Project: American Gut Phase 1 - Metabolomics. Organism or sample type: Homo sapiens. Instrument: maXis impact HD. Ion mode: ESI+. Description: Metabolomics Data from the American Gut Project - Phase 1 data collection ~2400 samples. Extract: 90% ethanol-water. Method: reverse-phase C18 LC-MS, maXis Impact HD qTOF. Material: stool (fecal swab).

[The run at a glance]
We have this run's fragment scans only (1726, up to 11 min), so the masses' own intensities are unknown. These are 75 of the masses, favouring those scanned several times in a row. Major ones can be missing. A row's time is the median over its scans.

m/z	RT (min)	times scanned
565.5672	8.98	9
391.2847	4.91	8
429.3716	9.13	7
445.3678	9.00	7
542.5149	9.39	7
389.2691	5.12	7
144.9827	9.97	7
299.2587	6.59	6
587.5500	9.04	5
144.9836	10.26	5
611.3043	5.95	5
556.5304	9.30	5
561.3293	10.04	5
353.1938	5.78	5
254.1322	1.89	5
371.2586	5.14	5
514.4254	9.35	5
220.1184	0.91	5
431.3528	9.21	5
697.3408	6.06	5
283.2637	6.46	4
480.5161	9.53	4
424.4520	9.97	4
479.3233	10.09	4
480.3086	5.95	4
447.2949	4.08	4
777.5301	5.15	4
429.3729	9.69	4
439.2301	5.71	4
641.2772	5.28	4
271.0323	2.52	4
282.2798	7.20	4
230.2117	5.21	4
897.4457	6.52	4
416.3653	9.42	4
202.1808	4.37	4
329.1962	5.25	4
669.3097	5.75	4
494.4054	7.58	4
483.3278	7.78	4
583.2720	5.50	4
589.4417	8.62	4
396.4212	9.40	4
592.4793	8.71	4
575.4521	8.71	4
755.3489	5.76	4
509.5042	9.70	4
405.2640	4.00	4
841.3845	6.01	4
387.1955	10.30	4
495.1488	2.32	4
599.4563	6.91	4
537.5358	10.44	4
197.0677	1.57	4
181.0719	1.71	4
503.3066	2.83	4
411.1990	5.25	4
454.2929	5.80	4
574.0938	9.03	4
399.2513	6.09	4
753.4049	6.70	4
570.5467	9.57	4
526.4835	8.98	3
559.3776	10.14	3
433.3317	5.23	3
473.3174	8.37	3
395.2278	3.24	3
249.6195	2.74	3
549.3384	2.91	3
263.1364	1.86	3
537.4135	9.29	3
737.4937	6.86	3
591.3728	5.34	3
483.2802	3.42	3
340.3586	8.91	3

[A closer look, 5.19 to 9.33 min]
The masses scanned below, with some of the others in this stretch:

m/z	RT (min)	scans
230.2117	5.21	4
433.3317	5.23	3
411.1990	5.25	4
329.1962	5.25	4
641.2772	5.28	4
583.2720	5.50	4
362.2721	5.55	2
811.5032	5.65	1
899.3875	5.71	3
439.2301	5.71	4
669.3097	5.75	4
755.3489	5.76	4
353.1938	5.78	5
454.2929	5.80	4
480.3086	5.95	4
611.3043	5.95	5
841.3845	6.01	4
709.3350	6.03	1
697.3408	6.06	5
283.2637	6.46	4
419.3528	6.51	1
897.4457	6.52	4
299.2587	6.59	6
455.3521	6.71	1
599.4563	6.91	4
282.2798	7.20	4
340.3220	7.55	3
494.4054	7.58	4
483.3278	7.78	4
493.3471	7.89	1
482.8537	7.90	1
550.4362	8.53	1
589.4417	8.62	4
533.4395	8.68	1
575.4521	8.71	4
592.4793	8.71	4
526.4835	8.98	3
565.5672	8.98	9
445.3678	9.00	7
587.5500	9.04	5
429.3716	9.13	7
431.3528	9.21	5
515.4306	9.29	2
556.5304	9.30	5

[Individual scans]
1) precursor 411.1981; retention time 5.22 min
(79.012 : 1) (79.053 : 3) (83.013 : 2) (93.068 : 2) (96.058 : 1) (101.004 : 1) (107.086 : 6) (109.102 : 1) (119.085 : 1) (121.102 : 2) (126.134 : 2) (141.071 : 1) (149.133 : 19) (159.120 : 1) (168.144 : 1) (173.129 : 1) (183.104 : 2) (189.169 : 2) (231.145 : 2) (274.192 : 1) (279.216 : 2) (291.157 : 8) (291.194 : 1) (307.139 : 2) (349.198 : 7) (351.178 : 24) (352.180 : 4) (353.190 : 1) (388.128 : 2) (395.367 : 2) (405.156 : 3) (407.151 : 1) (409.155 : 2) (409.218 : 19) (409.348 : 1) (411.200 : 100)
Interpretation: Likely formula C19H32O8 ([M+Na]+, ion C19H32NaO8+). Confidence 0.95. Class: Carboxylic acids and derivatives.
Peaks: 83.013 C4H3O2+; 107.086 C8H11+; 109.102 C8H13+; 119.085 C9H11+; 121.102 C9H13+; 141.071 C11H9+; 149.133 C11H17+; 291.157 C15H24NaO4+ (loss of C4H8O4); 291.194 C16H28NaO3+ (loss of C3H4O5); 307.139 C13H23O8+ (loss of C6H9Na); 349.198 C18H30NaO5+ (loss of CH2O3); 351.178 C17H28NaO6+ (loss of C2H4O2); 411.200 C19H32NaO8+ precursor

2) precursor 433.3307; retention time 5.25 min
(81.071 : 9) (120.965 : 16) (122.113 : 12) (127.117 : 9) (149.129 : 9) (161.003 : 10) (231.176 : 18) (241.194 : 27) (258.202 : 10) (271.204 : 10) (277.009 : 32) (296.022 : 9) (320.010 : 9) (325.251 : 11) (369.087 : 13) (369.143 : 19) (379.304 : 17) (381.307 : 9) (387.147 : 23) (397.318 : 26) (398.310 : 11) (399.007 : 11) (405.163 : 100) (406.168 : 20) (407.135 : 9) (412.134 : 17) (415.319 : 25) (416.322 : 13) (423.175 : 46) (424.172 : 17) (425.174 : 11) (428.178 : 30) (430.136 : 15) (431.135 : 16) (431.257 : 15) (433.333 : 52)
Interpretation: The ion is C27H45O4+. A better scan would help confirm this. Some main peaks are unassigned, so the spectrum may be mixed.

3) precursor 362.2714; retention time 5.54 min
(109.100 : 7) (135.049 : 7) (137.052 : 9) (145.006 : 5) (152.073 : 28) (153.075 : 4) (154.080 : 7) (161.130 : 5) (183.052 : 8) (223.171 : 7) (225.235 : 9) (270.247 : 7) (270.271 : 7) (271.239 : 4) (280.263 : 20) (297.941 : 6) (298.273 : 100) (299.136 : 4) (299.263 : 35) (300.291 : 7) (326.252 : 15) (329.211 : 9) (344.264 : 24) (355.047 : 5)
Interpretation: Formula candidates: C19H40NO3S+ 0.13. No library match.

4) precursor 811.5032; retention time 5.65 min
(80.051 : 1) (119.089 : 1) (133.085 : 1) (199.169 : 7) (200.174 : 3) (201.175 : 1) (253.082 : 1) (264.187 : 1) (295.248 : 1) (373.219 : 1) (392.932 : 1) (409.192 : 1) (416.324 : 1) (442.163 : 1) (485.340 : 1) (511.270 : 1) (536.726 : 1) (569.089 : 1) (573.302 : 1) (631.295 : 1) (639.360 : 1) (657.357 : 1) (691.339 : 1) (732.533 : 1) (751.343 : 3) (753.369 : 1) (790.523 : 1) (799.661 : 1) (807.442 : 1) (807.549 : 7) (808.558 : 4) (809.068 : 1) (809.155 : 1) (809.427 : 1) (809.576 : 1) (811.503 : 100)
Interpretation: Tentative composition C38H76NaO16+. A better scan would help confirm this.

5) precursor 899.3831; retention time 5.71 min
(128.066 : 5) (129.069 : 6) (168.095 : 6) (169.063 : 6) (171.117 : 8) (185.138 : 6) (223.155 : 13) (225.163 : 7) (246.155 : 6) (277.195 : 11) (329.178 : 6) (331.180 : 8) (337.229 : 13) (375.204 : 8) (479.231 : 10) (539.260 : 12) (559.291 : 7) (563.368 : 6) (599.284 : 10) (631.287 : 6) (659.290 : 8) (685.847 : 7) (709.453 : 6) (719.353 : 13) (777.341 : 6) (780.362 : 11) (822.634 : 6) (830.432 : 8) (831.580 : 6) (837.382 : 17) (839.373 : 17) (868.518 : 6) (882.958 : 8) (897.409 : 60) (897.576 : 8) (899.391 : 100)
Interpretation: By mass alone: 171.117 C13H15+. Formula: undetermined. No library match.

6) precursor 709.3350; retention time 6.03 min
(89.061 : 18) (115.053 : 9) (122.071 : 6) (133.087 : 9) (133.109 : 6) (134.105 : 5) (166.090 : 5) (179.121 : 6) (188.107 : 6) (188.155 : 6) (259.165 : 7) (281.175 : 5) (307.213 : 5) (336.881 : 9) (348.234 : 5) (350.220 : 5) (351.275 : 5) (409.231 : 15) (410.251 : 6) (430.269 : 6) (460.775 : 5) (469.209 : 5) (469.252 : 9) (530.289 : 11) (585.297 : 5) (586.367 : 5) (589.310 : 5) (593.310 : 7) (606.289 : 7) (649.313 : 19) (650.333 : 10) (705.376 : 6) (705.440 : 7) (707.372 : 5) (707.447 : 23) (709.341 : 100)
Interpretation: Mass differences fit C2H4O2 to 649.313. By mass alone: 122.071 C6H8N3+. Formula: undetermined. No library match.

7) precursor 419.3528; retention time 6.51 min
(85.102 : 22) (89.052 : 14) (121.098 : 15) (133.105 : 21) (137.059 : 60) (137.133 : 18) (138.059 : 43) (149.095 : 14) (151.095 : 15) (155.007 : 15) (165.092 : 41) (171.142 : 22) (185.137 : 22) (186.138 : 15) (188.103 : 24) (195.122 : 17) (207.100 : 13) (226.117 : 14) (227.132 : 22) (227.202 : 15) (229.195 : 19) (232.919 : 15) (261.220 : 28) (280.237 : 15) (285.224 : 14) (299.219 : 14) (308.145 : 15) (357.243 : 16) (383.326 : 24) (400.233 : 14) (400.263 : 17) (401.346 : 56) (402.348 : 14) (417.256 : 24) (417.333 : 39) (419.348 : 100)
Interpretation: Tentative composition C27H47O3+.

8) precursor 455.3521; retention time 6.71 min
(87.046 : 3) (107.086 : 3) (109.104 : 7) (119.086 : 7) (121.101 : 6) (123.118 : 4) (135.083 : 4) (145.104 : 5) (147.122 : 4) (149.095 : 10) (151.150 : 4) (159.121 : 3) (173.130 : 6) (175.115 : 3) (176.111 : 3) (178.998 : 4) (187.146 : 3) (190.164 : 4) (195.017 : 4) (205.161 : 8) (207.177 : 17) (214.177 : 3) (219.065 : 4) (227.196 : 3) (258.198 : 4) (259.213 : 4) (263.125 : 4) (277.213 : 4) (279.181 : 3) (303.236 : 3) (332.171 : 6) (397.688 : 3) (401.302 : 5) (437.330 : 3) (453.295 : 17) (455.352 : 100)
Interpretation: Tentative composition C30H47O3+.

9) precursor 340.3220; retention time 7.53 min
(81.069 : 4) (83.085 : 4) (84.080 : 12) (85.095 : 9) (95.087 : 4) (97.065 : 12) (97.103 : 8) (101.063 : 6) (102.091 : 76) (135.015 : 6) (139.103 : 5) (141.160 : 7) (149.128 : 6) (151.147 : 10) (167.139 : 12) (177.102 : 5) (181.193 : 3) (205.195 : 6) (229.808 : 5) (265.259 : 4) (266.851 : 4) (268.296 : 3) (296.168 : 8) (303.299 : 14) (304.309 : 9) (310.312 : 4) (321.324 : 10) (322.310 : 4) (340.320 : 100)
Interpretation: The ion is C21H42NO2+. Confidence 0.93.
Peaks: 81.069 C6H9+; 84.080 C5H10N+; 97.065 C6H9O+; 102.091 C5H12NO+; 310.312 C20H40NO+ (loss of CH2O); 322.310 C21H40NO+ (loss of H2O); 340.320 C21H42NO2+ precursor

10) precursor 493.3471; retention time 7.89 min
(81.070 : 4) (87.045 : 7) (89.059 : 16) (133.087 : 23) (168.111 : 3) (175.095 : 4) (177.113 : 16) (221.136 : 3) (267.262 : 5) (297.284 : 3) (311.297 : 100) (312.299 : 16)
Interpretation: By mass alone: 89.059 C4H9O2+, 87.045 C4H7O2+. Formula: undetermined. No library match.

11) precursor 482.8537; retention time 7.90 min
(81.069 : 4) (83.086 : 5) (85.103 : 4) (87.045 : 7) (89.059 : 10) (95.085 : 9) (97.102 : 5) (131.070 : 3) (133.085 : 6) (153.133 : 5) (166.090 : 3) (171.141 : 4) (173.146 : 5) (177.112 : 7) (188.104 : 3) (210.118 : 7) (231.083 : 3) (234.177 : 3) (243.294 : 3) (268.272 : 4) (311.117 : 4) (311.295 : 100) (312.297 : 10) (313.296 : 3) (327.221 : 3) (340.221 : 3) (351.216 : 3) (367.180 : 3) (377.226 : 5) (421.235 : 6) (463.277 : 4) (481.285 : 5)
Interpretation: By mass alone: 89.059 C4H9O2+, 83.086 C6H11+. Formula: undetermined. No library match.

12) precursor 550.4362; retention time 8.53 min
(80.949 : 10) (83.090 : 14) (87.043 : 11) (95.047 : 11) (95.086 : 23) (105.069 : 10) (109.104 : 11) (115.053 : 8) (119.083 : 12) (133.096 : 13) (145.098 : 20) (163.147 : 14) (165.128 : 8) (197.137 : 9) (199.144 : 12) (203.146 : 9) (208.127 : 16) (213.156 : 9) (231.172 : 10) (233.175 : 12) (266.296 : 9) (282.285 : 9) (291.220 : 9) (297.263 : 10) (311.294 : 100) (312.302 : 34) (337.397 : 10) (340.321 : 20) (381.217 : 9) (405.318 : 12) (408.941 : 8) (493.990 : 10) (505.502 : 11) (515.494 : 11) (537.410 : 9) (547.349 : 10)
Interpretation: By mass alone: 165.128 C11H17O+, 145.098 C6H13N2O2+, 95.086 C7H11+. Formula: undetermined. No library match.

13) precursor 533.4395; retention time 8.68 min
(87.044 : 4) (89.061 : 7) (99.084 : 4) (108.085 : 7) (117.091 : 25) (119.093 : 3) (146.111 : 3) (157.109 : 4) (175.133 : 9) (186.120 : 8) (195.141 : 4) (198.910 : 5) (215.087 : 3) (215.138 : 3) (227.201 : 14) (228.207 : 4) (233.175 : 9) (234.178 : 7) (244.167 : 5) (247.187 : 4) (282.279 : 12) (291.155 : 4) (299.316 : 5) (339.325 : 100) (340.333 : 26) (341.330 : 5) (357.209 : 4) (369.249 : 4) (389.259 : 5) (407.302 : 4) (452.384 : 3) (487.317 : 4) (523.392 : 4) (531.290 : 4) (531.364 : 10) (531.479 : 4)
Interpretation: Likely formula C30H60O7 ([M+H]+, ion C30H61O7+). Confidence 0.93.
Candidates for C30H60O7 [M+H]+, with the chance of each: 0.15 CCCCCCCCCCCCCCCCCCCC(=O)OCCOCCOCCOCCOCCO (in silico); 0.85 something else
Peaks: 117.091 C6H13O2+; 175.133 C9H19O3+; 227.201 C14H27O2+; 233.175 C12H25O4+; 339.325 C22H43O2+ (loss of C8H18O5); 407.302 C21H43O7+ (loss of C9H18)

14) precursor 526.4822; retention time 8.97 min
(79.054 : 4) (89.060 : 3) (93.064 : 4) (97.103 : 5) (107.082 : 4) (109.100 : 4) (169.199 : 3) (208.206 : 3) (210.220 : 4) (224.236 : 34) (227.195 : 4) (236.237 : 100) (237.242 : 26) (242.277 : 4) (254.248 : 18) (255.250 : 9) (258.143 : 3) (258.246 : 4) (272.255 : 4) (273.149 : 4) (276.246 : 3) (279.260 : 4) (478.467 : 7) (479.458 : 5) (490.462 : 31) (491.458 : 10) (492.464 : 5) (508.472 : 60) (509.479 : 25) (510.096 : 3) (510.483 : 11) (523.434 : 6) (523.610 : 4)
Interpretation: The ion is C32H64NO4+. Confidence 1.00.
Peaks: 79.054 C6H7+; 109.100 C8H13+; 236.237 C16H30N+; 254.248 C16H32NO+; 490.462 C32H60NO2+ (loss of 2 H2O); 508.472 C32H62NO3+ (loss of H2O)

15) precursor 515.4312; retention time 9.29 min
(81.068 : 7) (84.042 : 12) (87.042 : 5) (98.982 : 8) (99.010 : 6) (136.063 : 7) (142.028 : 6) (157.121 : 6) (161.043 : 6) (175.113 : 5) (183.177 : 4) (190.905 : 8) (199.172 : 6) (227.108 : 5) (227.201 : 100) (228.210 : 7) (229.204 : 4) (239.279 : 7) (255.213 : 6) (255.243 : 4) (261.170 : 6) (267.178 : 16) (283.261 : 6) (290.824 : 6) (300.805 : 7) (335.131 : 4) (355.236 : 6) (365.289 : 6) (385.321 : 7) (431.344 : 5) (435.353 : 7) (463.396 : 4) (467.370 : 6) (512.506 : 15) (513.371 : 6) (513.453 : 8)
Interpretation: The ion is C30H59O6+. Confidence 0.91.
Candidates for C30H58O6 [M+H]+, with the chance of each: 0.14 2-[2-(2-dodecanoyloxyethoxy)ethoxy]ethyl dodecanoate, CCCCCCCCCCCC(=O)OCCOCCOCCOC(=O)CCCCCCCCCCC; 0.03 CCCCCC(CC)C(CC)C(=O)OCCOCCOCCOC(=O)C(CC)C(CC)CCCCC; 0.83 something else
Peaks: 175.113 C12H15O+; 227.201 C14H27O2+; 261.170 C13H25O5+; 365.289 C19H41O6+ (loss of C11H18)

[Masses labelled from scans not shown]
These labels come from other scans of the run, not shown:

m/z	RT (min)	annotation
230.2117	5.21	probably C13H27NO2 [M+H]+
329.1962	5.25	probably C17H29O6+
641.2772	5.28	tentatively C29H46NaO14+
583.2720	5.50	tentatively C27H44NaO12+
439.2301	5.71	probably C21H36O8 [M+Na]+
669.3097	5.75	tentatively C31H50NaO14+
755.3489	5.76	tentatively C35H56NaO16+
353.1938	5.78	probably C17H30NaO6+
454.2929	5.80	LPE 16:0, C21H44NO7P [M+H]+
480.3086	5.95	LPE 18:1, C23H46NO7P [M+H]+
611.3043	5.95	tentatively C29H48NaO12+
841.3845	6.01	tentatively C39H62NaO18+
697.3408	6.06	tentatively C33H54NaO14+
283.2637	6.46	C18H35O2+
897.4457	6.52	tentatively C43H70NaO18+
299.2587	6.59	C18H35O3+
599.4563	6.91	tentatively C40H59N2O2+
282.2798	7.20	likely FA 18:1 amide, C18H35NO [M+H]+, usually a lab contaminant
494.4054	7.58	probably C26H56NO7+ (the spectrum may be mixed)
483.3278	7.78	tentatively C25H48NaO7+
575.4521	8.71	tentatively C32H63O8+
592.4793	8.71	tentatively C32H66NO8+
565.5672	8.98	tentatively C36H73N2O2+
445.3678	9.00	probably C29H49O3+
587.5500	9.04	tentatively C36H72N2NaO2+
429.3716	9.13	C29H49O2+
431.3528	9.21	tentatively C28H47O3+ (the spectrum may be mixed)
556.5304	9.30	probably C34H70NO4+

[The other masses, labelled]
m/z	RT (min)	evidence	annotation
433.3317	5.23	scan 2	probably C27H45O4+ (the spectrum may be mixed)
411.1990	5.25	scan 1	probably C19H32O8 [M+Na]+
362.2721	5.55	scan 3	unlabelled
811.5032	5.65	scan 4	tentatively C38H76NaO16+
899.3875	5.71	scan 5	unlabelled
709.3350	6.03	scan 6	unlabelled
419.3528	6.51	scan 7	tentatively C27H47O3+
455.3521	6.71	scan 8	tentatively C30H47O3+
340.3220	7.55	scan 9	C21H42NO2+
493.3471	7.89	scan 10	unlabelled
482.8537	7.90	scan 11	unlabelled
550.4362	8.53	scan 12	unlabelled
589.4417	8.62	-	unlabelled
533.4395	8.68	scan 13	probably C30H60O7 [M+H]+
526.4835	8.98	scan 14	C32H64NO4+
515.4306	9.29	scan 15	C30H59O6+